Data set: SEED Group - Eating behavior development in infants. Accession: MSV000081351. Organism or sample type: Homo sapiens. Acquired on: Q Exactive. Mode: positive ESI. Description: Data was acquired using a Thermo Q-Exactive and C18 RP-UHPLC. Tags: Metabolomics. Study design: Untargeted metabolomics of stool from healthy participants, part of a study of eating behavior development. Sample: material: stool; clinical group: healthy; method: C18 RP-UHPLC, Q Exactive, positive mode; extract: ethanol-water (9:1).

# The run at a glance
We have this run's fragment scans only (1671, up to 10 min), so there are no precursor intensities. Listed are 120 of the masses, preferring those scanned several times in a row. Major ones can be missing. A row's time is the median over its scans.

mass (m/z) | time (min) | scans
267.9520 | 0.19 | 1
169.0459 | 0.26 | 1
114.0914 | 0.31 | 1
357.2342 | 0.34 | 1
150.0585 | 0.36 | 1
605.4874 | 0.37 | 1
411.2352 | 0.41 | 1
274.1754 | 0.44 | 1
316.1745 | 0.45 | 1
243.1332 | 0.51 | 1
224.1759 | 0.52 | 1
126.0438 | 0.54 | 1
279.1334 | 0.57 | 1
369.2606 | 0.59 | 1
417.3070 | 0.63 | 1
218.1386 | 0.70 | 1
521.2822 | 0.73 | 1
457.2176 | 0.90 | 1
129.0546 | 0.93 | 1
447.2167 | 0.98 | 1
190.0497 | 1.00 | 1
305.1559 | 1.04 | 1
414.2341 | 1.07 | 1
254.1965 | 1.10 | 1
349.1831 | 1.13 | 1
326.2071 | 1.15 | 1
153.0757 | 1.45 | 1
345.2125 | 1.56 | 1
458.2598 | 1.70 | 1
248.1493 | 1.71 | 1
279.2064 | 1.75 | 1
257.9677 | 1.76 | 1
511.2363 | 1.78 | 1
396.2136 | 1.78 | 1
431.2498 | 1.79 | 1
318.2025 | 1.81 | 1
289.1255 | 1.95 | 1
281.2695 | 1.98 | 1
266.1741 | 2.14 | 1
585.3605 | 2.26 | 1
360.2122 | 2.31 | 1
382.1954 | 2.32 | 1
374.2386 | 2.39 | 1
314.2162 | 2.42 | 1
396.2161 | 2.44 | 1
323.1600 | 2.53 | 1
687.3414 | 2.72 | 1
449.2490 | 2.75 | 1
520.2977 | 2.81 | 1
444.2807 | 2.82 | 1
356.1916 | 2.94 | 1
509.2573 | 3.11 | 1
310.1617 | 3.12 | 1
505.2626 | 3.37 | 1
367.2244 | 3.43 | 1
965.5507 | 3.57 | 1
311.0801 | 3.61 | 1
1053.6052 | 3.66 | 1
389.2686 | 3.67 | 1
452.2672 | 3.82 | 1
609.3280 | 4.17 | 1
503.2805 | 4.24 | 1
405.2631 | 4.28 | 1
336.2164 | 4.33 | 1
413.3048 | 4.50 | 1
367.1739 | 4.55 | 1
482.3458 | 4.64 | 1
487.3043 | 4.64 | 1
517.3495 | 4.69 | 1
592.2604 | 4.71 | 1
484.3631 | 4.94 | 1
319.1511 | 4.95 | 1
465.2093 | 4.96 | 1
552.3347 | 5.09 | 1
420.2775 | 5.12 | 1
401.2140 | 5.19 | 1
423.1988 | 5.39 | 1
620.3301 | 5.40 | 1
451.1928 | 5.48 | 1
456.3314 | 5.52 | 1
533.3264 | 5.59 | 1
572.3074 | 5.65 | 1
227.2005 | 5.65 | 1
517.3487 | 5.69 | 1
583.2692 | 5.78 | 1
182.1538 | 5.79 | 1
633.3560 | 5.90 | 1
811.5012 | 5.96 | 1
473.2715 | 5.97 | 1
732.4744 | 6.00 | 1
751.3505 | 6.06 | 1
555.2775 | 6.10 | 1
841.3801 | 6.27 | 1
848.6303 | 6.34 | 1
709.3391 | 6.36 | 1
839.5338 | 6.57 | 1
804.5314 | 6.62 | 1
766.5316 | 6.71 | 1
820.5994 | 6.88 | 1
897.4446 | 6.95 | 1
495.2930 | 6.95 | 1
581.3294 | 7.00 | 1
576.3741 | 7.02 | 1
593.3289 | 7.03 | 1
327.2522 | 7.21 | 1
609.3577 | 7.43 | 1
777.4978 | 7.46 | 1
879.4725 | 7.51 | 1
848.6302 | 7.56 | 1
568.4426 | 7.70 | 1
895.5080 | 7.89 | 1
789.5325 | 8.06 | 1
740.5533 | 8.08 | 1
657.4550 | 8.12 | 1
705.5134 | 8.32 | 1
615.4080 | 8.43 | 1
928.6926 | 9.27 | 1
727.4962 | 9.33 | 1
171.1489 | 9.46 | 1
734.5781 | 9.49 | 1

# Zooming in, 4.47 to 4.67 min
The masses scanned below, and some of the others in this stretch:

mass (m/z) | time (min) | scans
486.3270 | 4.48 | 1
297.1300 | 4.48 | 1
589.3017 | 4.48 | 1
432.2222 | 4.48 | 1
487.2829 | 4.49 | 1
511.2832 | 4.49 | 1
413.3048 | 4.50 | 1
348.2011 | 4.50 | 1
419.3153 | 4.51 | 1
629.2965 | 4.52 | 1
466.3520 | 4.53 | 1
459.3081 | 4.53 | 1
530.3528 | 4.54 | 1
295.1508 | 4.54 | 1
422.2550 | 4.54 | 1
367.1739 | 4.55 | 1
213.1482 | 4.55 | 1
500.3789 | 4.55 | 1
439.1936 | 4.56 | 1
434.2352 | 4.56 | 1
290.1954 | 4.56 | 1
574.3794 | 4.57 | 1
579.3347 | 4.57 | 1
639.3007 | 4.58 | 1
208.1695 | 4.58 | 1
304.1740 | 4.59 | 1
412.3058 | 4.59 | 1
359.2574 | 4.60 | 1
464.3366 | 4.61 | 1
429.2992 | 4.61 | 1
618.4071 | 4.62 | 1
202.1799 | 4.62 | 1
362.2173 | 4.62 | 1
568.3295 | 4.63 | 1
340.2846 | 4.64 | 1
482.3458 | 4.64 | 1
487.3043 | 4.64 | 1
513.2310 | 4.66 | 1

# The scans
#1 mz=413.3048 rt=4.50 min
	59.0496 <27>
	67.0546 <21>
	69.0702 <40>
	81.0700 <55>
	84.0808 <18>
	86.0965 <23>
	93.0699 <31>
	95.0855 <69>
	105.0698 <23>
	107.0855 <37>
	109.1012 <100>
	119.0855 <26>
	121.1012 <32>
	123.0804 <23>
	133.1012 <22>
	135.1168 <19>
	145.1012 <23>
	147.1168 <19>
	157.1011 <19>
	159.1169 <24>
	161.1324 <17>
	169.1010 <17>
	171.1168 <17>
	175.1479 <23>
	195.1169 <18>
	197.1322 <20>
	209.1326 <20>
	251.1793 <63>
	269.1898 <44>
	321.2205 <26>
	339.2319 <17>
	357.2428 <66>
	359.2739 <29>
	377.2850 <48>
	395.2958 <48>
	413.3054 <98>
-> Precursor ion composition C27H41O3+; no structure assigned.
Assigned peaks: 413.3054: C27H41O3+ precursor | 395.2958: C27H39O2+ (loss of H2O) | 377.2850: C27H37O+ (loss of 2 H2O) | 359.2739: C27H35+ (loss of 3 H2O) | 357.2428: C23H33O3+ (loss of C4H8) | 339.2319: C23H31O2+ (loss of C4H10O) | 269.1898: C19H25O+ | 251.1793: C19H23+ | 209.1326: C16H17+ | 197.1322: C15H17+ | 195.1169: C15H15+ | 175.1479: C13H19+ | 171.1168: C13H15+ | 169.1010: C13H13+ | 161.1324: C12H17+ | 159.1169: C12H15+ | 157.1011: C12H13+ | 147.1168: C11H15+ | 145.1012: C11H13+ | 135.1168: C10H15+ | 123.0804: C8H11O+ | 121.1012: C9H13+ | 119.0855: C9H11+ | 109.1012: C8H13+ | 107.0855: C8H11+ | 105.0698: C8H9+ | 95.0855: C7H11+ | 93.0699: C7H9+ | 81.0700: C6H9+ | 69.0702: C5H9+ | 67.0546: C5H7+ | 59.0496: C3H7O+

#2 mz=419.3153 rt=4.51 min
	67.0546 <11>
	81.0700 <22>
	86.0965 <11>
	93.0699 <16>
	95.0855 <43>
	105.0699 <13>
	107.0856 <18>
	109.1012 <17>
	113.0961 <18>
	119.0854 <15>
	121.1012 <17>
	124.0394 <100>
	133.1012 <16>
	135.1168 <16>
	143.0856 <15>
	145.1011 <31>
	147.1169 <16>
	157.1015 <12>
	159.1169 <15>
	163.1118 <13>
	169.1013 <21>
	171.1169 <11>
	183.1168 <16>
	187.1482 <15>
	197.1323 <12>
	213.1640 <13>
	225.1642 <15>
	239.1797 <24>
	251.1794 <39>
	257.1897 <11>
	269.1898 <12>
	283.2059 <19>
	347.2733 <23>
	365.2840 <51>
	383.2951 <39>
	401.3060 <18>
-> Neutral losses: H2O to 401.3060, 2 H2O to 383.2951, 3 H2O to 365.2840. Small ions: 171.1169 C13H15+, 169.1013 C13H13+, 159.1169 C12H15+, 157.1015 C12H13+, 147.1169 C11H15+, 145.1011 C11H13+, 143.0856 C11H11+, 135.1168 C10H15+, 121.1012 C9H13+, 119.0854 C9H11+, 109.1012 C8H13+, 107.0856 C8H11+, 105.0699 C8H9+, 95.0855 C7H11+, 93.0699 C7H9+, 86.0965 C5H12N+, 81.0700 C6H9+, 67.0546 C5H7+.

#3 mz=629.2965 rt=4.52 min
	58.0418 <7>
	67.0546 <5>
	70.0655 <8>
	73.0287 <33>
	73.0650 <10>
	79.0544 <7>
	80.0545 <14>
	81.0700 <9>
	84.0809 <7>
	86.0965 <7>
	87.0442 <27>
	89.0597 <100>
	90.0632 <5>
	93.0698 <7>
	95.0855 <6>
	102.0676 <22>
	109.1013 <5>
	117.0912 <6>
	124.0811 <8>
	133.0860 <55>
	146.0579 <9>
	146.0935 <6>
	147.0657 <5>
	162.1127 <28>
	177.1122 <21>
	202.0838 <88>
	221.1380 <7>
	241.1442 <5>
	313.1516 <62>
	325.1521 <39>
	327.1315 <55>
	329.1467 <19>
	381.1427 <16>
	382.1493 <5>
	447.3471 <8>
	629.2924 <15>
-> Likely formula C33H42N4O7 ([M+Na]+, ion C33H42N4NaO7+). Class: Tetrapyrroles and derivatives.
Assigned peaks: 629.2924: C33H42N4NaO7+ precursor | 202.0838: C10H13NNaO2+ | 162.1127: C7H16NO3+ | 146.0935: C8H13NNa+ | 146.0579: C7H9NNaO+ | 117.0912: C6H13O2+ | 109.1013: C8H13+ | 95.0855: C7H11+ | 93.0698: C7H9+ | 87.0442: C4H7O2+ | 86.0965: C5H12N+ | 84.0809: C5H10N+ | 81.0700: C6H9+ | 79.0544: C6H7+ | 73.0650: C4H9O+ | 73.0287: C3H5O2+ | 70.0655: C4H8N+ | 67.0546: C5H7+

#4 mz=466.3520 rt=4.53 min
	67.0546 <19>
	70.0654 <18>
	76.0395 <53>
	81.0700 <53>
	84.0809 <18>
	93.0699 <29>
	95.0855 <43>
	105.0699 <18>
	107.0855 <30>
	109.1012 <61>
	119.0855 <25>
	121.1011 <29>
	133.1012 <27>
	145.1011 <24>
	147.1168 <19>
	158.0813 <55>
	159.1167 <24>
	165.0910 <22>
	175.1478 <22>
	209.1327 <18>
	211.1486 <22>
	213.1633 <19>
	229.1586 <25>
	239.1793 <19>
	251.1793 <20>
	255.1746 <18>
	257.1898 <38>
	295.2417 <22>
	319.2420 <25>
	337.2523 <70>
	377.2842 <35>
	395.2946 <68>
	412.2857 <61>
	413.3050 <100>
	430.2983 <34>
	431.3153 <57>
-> Tentative composition C27H48NO5+.
Assigned peaks: 431.3153: C27H43O4+ (loss of H2O + NH3) | 413.3050: C27H41O3+ (loss of 2 H2O + NH3) | 395.2946: C27H39O2+ | 377.2842: C27H37O+ | 337.2523: C24H33O+ | 319.2420: C24H31+ | 255.1746: C18H23O+ | 251.1793: C19H23+ | 239.1793: C18H23+ | 229.1586: C16H21O+ | 213.1633: C16H21+ | 211.1486: C16H19+ | 209.1327: C16H17+ | 175.1478: C13H19+ | 165.0910: C10H13O2+ | 159.1167: C12H15+ | 158.0813: C7H12NO3+ | 147.1168: C11H15+ | 145.1011: C11H13+ | 121.1011: C9H13+ | 119.0855: C9H11+ | 109.1012: C8H13+ | 107.0855: C8H11+ | 105.0699: C8H9+ | 95.0855: C7H11+ | 93.0699: C7H9+ | 81.0700: C6H9+ | 67.0546: C5H7+

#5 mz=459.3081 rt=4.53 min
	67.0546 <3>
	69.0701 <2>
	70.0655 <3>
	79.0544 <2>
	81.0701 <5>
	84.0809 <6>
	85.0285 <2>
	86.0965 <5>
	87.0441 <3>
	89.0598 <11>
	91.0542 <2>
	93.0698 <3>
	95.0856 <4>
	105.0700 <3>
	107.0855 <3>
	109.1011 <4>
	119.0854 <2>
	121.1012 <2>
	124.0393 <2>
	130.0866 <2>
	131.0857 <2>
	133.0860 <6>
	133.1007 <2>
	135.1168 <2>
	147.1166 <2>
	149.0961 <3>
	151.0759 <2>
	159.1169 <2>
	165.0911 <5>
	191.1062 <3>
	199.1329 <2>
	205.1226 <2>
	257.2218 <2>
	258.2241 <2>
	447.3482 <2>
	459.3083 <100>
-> Small ions: 159.1169 C12H15+, 147.1166 C11H15+, 135.1168 C10H15+, 131.0857 C10H11+, 130.0866 C6H12NO2+, 121.1012 C9H13+, 119.0854 C9H11+, 109.1011 C8H13+, 107.0855 C8H11+, 105.0700 C8H9+, 95.0856 C7H11+, 93.0698 C7H9+, 91.0542 C7H7+, 89.0598 C4H9O2+, 87.0441 C4H7O2+, 86.0965 C5H12N+, 85.0285 C4H5O2+, 84.0809 C5H10N+, 81.0701 C6H9+, 79.0544 C6H7+, 70.0655 C4H8N+, 69.0701 C5H9+, 67.0546 C5H7+.

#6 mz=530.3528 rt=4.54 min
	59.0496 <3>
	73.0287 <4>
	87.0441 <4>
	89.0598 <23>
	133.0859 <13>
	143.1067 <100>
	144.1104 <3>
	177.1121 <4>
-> [M+NH4]+ of C24H48O11; best candidate, uncertain: CCCCCC(=O)OCCOCCOCCOCCOCCOCCOCCOCCOCCO.
Assigned peaks: 143.1067: C8H15O2+ | 89.0598: C4H9O2+ | 73.0287: C3H5O2+
Structure candidates for C24H48O11 [M+NH4]+, most likely first: CCCCCC(=O)OCCOCCOCCOCCOCCOCCOCCOCCOCCO 0.66 | other 0.34

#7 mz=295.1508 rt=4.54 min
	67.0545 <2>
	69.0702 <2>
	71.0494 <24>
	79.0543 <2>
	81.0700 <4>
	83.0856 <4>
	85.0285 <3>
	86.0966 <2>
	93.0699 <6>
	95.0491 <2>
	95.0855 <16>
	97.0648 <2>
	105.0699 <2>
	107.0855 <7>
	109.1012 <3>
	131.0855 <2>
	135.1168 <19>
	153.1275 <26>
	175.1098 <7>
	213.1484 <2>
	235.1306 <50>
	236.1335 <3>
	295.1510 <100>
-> Likely formula C14H24O5 ([M+Na]+, ion C14H24NaO5+). This scan alone may not settle the call.
Assigned peaks: 295.1510: C14H24NaO5+ precursor | 235.1306: C12H20NaO3+ (loss of C2H4O2) | 213.1484: C12H21O3+ (loss of C2H3NaO2) | 175.1098: C10H16NaO+ | 153.1275: C10H17O+ | 135.1168: C10H15+ | 109.1012: C8H13+ | 107.0855: C8H11+ | 95.0855: C7H11+ | 95.0491: C6H7O+ | 93.0699: C7H9+ | 85.0285: C4H5O2+ | 83.0856: C6H11+ | 81.0700: C6H9+ | 71.0494: C4H7O+ | 67.0545: C5H7+

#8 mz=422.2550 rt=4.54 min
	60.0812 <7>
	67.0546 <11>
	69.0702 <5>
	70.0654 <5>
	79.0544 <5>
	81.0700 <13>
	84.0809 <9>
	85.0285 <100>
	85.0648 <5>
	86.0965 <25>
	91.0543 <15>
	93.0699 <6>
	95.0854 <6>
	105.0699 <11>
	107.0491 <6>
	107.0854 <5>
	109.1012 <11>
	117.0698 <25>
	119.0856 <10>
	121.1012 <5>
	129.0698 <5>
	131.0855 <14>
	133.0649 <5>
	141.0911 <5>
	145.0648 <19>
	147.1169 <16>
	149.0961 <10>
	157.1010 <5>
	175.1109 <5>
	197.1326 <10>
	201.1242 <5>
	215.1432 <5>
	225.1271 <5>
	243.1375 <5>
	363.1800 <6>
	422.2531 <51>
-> Tentatively the lipid CAR 16:5;O2 (C23H35NO6, [M+H]+).
Assigned peaks: 422.2531: C23H36NO6+ precursor | 363.1800: C20H27O6+ (loss of C3H9N) | 243.1375: C16H19O2+ | 225.1271: C16H17O+ | 215.1432: C15H19O+ | 197.1326: C15H17+ | 175.1109: C12H15O+ | 157.1010: C12H13+ | 149.0961: C10H13O+ | 147.1169: C11H15+ | 145.0648: C10H9O+ | 141.0911: C8H13O2+ | 133.0649: C9H9O+ | 131.0855: C10H11+ | 129.0698: C10H9+ | 121.1012: C9H13+ | 119.0856: C9H11+ | 117.0698: C9H9+ | 109.1012: C8H13+ | 107.0854: C8H11+ | 107.0491: C7H7O+ | 105.0699: C8H9+ | 95.0854: C7H11+ | 93.0699: C7H9+ | 91.0543: C7H7+ | 86.0965: C5H12N+ | 85.0648: C5H9O+ | 85.0285: C4H5O2+ | 84.0809: C5H10N+ | 81.0700: C6H9+ | 79.0544: C6H7+ | 70.0654: C4H8N+ | 69.0702: C5H9+ | 67.0546: C5H7+ | 60.0812: C3H10N+

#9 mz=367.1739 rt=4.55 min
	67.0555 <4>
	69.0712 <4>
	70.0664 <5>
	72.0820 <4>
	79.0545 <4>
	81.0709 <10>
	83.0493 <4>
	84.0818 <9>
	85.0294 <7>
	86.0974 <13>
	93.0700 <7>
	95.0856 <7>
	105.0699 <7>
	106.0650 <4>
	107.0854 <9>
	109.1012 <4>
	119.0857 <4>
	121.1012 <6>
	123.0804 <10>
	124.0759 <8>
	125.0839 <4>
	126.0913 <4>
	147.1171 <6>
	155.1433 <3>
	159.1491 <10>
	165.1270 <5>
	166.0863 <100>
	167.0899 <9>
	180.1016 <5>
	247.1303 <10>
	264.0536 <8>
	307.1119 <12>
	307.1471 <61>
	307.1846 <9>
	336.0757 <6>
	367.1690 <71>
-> Small ions: 147.1171 C11H15+, 124.0759 C7H10NO+, 121.1012 C9H13+, 107.0854 C8H11+, 105.0699 C8H9+, 95.0856 C7H11+, 93.0700 C7H9+, 86.0974 C5H12N+.

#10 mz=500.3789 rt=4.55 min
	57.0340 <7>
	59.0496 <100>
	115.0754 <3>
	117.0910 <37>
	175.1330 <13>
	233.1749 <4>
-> [M+NH4]+ of C24H50O9, probably PPG (8), CC(O)COC(C)COC(C)COC(C)COC(C)COC(C)COC(C)COC(C)CO.
Assigned peaks: 175.1330: C9H19O3+ | 117.0910: C6H13O2+ | 59.0496: C3H7O+ | 57.0340: C3H5O+
Structure candidates for C24H50O9 [M+NH4]+, most likely first: PPG (8), CC(O)COC(C)COC(C)COC(C)COC(C)COC(C)COC(C)COC(C)CO 0.72 | CC(O)COC(C)COC(C)COC(C)COCC(C)OCC(C)OCC(C)OCC(C)O 0.06 | other 0.22

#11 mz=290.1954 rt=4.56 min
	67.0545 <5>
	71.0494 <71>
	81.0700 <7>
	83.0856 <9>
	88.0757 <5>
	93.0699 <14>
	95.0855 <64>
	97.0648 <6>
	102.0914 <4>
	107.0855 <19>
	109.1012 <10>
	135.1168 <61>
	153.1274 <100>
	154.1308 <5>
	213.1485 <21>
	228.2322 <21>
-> Comes out with scan 7, and the two masses fit one molecule, C14H24O5, as [M+Na]+ there and [M+NH4]+ here. The ion is then C14H28NO5+.
Assigned peaks: 213.1485: C12H21O3+ (loss of C2H7NO2) | 153.1274: C10H17O+ | 135.1168: C10H15+ | 109.1012: C8H13+ | 107.0855: C8H11+ | 97.0648: C6H9O+ | 95.0855: C7H11+ | 93.0699: C7H9+ | 83.0856: C6H11+ | 81.0700: C6H9+ | 71.0494: C4H7O+ | 67.0545: C5H7+

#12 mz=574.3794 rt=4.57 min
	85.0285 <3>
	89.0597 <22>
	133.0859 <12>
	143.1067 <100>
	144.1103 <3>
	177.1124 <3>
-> [M+NH4]+ of C26H52O12, probably CCCCCC(=O)OCCOCCOCCOCCOCCOCCOCCOCCOCCOCCO. Class: Fatty Acyls.
Assigned peaks: 143.1067: C8H15O2+ (piece *CCOC(=O)CCCCC) | 89.0597: C4H9O2+ (piece *CCOCCO)
Structure candidates for C26H52O12 [M+NH4]+, most likely first: CCCCCC(=O)OCCOCCOCCOCCOCCOCCOCCOCCOCCOCCO 0.73 | other 0.27

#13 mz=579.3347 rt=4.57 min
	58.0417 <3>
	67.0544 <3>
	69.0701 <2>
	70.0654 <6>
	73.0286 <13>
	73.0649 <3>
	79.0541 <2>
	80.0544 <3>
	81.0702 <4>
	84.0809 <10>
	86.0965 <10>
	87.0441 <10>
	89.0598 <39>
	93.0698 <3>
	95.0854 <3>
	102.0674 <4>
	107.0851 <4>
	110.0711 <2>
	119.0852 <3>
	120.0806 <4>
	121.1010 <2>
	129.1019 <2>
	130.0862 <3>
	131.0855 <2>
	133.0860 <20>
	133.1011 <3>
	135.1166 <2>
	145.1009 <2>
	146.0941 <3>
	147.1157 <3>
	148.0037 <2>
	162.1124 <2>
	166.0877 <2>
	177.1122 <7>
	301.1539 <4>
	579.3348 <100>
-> Appears at about the same time as scan 12, and the two masses fit one molecule, C26H52O12, as [M+NH4]+ there and [M+Na]+ here. Without that clue: Small ions: 145.1009 C11H13+, 135.1166 C10H15+, 131.0855 C10H11+, 121.1010 C9H13+, 120.0806 C8H10N+, 119.0852 C9H11+, 110.0711 C5H8N3+, 107.0851 C8H11+, 95.0854 C7H11+, 93.0698 C7H9+, 89.0598 C4H9O2+, 87.0441 C4H7O2+, 86.0965 C5H12N+, 84.0809 C5H10N+, 81.0702 C6H9+, 79.0541 C6H7+, 73.0286 C3H5O2+, 70.0654 C4H8N+, 69.0701 C5H9+, 67.0544 C5H7+.

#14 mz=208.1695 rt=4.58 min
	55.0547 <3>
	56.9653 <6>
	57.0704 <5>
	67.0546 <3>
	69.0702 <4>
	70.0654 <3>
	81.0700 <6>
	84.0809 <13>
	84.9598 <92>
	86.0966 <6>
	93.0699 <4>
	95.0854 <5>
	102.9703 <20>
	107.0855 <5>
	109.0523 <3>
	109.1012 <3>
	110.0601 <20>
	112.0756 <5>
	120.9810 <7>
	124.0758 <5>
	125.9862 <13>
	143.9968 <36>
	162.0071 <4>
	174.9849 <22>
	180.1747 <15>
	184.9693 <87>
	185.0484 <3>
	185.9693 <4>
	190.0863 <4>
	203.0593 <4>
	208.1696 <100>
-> Composition C13H22NO+; not identified further. This scan alone may not settle the call. Some main peaks are unassigned, so the spectrum may be mixed.

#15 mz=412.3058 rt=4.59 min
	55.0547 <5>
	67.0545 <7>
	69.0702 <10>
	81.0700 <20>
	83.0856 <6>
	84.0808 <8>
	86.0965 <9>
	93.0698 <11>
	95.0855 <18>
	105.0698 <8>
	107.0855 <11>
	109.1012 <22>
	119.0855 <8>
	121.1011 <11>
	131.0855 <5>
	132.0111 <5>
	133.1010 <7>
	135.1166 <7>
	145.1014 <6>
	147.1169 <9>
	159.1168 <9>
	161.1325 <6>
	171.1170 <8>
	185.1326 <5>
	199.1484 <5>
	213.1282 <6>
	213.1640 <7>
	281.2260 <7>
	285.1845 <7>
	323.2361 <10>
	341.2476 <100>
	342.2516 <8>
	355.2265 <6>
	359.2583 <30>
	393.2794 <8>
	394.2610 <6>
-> Composition C23H42NO5+; not identified further. Class: Steroids and steroid derivatives.
Assigned peaks: 359.2583: C23H35O3+ (loss of 2 H2O + NH3) | 341.2476: C23H33O2+ | 323.2361: C23H31O+ | 281.2260: C21H29+ | 213.1640: C16H21+ | 213.1282: C15H17O+ | 199.1484: C15H19+ | 185.1326: C14H17+ | 171.1170: C13H15+ | 161.1325: C12H17+ | 159.1168: C12H15+ | 147.1169: C11H15+ | 145.1014: C11H13+ | 135.1166: C10H15+ | 131.0855: C10H11+ | 121.1011: C9H13+ | 119.0855: C9H11+ | 109.1012: C8H13+ | 107.0855: C8H11+ | 105.0698: C8H9+ | 95.0855: C7H11+ | 93.0698: C7H9+ | 83.0856: C6H11+ | 81.0700: C6H9+ | 69.0702: C5H9+ | 67.0545: C5H7+ | 55.0547: C4H7+

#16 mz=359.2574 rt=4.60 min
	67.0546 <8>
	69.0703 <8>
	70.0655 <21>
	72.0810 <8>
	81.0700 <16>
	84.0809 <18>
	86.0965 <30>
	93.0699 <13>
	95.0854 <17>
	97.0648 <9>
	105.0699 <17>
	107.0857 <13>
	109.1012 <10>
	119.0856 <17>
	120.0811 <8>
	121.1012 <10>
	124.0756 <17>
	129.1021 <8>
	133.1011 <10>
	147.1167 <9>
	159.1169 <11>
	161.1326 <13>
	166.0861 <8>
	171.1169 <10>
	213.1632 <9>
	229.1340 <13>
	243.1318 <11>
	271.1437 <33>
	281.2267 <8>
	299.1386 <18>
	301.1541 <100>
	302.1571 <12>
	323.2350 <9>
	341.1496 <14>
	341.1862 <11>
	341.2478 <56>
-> Neutral losses: H2O to 341.2478. Small ions: 171.1169 C13H15+, 161.1326 C12H17+, 159.1169 C12H15+, 147.1167 C11H15+, 121.1012 C9H13+, 120.0811 C8H10N+, 119.0856 C9H11+, 109.1012 C8H13+, 107.0857 C8H11+, 105.0699 C8H9+, 95.0854 C7H11+, 93.0699 C7H9+, 86.0965 C5H12N+, 84.0809 C5H10N+, 81.0700 C6H9+, 72.0810 C4H10N+, 70.0655 C4H8N+, 69.0703 C5H9+, 67.0546 C5H7+.

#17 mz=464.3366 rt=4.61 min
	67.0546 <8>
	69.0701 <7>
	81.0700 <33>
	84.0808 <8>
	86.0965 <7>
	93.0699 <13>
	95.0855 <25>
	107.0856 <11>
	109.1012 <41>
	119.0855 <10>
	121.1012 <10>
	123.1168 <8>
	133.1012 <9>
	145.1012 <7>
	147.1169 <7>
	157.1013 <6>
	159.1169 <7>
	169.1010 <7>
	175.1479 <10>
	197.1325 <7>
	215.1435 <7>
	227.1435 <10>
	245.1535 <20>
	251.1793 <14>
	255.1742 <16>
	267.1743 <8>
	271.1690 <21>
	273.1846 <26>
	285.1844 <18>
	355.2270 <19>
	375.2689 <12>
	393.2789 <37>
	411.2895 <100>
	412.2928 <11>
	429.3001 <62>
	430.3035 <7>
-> Likely formula C27H42O5 ([M+NH4]+, ion C27H46NO5+).
Assigned peaks: 429.3001: C27H41O4+ (loss of H2O + NH3) | 411.2895: C27H39O3+ (loss of 2 H2O + NH3) | 393.2789: C27H37O2+ | 375.2689: C27H35O+ | 273.1846: C18H25O2+ | 255.1742: C18H23O+ | 251.1793: C19H23+ | 245.1535: C16H21O2+ | 227.1435: C16H19O+ | 215.1435: C15H19O+ | 197.1325: C15H17+ | 175.1479: C13H19+ | 169.1010: C13H13+ | 159.1169: C12H15+ | 157.1013: C12H13+ | 147.1169: C11H15+ | 145.1012: C11H13+ | 123.1168: C9H15+ | 121.1012: C9H13+ | 119.0855: C9H11+ | 109.1012: C8H13+ | 107.0856: C8H11+ | 95.0855: C7H11+ | 93.0699: C7H9+ | 81.0700: C6H9+ | 69.0701: C5H9+ | 67.0546: C5H7+

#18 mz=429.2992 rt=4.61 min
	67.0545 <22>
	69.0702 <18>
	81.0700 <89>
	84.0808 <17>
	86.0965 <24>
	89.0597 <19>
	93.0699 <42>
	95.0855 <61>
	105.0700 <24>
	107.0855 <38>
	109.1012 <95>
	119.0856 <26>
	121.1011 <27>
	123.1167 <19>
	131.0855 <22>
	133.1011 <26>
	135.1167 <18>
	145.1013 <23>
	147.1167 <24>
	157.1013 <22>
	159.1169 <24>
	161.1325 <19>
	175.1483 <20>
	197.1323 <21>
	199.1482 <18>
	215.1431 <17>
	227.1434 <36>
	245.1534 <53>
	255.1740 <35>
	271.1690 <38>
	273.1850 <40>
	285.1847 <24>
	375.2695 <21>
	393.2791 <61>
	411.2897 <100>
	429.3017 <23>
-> Elutes with scan 17, and the two masses fit one molecule, C27H42O5, as [M+NH4]+ there and [M+H-H2O]+ here. From this scan alone: Neutral losses: H2O to 411.2897, 2 H2O to 393.2791, 3 H2O to 375.2695. Small ions: 161.1325 C12H17+, 159.1169 C12H15+, 157.1013 C12H13+, 147.1167 C11H15+, 145.1013 C11H13+, 135.1167 C10H15+, 131.0855 C10H11+, 123.1167 C9H15+, 121.1011 C9H13+, 119.0856 C9H11+, 109.1012 C8H13+, 107.0855 C8H11+, 105.0700 C8H9+, 95.0855 C7H11+, 93.0699 C7H9+, 89.0597 C4H9O2+, 86.0965 C5H12N+, 84.0808 C5H10N+, 81.0700 C6H9+, 69.0702 C5H9+, 67.0545 C5H7+.

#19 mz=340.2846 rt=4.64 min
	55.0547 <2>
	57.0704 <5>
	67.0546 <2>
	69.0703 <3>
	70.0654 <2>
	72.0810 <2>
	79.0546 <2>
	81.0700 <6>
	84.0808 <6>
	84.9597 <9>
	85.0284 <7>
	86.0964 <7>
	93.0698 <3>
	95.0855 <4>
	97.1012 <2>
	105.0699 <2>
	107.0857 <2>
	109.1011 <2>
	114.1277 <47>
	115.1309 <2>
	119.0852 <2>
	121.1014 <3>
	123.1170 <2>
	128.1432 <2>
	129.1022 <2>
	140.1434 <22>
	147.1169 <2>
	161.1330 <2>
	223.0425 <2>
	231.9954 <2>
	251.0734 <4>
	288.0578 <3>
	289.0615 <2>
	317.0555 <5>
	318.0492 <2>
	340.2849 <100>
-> [M+H]+ of C20H37NO3; best candidate, uncertain: Rociverine, CCN(CC)CC(C)OC(=O)C1CCCCC1(O)C1CCCCC1. This scan alone may not settle the call.
Assigned peaks: 340.2849: C20H38NO3+ precursor | 147.1169: C11H15+ | 140.1434: C9H18N+ | 128.1432: C8H18N+ | 121.1014: C9H13+ | 114.1277: C7H16N+ | 109.1011: C8H13+ | 107.0857: C8H11+ | 105.0699: C8H9+ | 97.1012: C7H13+ | 95.0855: C7H11+ | 93.0698: C7H9+ | 86.0964: C5H12N+ | 85.0284: C4H5O2+ | 84.0808: C5H10N+ | 81.0700: C6H9+ | 72.0810: C4H10N+ | 70.0654: C4H8N+ | 69.0703: C5H9+ | 67.0546: C5H7+ | 57.0704: C4H9+ | 55.0547: C4H7+
Structure candidates for C20H37NO3 [M+H]+, most likely first: Rociverine, CCN(CC)CC(C)OC(=O)C1CCCCC1(O)C1CCCCC1 0.64 | CCCCCCNCC1C2CCC(O2)C1CCCCCCC(=O)O 0.03 | other 0.33

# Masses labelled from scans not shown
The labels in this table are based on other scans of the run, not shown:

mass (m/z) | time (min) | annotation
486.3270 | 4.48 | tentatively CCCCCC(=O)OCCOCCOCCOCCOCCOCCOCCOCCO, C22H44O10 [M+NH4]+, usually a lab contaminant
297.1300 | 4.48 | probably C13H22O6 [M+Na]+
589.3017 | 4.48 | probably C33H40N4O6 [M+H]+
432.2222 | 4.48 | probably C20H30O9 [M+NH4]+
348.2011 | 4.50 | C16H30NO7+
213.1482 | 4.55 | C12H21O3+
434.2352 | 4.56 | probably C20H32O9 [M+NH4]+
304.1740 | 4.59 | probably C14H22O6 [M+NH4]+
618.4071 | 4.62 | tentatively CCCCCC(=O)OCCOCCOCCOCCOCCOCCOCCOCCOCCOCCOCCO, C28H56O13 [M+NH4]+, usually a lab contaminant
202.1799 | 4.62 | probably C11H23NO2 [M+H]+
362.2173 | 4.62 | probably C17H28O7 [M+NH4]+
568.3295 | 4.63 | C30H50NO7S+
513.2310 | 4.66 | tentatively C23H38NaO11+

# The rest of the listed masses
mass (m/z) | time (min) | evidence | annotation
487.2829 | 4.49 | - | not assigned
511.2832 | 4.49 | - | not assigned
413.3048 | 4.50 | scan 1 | C27H41O3+
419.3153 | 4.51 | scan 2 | not assigned
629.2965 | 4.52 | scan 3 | probably C33H42N4O7 [M+Na]+
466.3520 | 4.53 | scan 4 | tentatively C27H48NO5+
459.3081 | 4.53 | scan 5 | not assigned
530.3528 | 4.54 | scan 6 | tentatively CCCCCC(=O)OCCOCCOCCOCCOCCOCCOCCOCCOCCO, C24H48O11 [M+NH4]+, usually a lab contaminant
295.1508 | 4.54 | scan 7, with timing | probably [M+Na]+ of the molecule that gives 290.1954 (C14H24O5)
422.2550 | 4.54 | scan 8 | tentatively CAR 16:5;O2, C23H35NO6 [M+H]+
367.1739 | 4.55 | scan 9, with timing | probably [M+Na]+ of the molecule that gives 362.2173 (C17H28O7)
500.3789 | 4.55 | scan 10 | likely PPG (8), C24H50O9 [M+NH4]+, usually a lab contaminant
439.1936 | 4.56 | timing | probably [M+Na]+ of the molecule that gives 434.2352 (C20H32O9)
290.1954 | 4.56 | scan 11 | probably C14H24O5 [M+NH4]+
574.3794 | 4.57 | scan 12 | likely CCCCCC(=O)OCCOCCOCCOCCOCCOCCOCCOCCOCCOCCO, C26H52O12 [M+NH4]+, usually a lab contaminant
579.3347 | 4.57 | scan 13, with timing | probably [M+Na]+ of the molecule that gives 574.3794 (likely CCCCCC(=O)OCCOCCOCCOCCOCCOCCOCCOCCOCCOCCO), usually a lab contaminant
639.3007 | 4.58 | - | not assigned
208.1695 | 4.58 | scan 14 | probably C13H22NO+ (the spectrum may be mixed)
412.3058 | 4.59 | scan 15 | C23H42NO5+
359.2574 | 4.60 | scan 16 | not assigned
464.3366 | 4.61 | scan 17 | probably C27H42O5 [M+NH4]+
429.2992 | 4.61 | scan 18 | not assigned
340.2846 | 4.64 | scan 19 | tentatively Rociverine, C20H37NO3 [M+H]+
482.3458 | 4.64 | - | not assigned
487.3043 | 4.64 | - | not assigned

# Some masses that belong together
- At 4.56 min, 2 masses probably come from one molecule, C20H32O9: 434.2352 [M+NH4]+ and 439.1936 [M+Na]+.
- At 4.56 min, 2 masses probably come from one molecule, C14H24O5: 290.1954 [M+NH4]+ and 295.1508 [M+Na]+.
- At 4.57 min, 2 masses probably come from one molecule, likely CCCCCC(=O)OCCOCCOCCOCCOCCOCCOCCOCCOCCOCCO (C26H52O12), usually a lab contaminant: 574.3794 [M+NH4]+ and 579.3347 [M+Na]+.
- At 4.62 min, 2 masses probably come from one molecule, C17H28O7: 362.2173 [M+NH4]+ and 367.1739 [M+Na]+.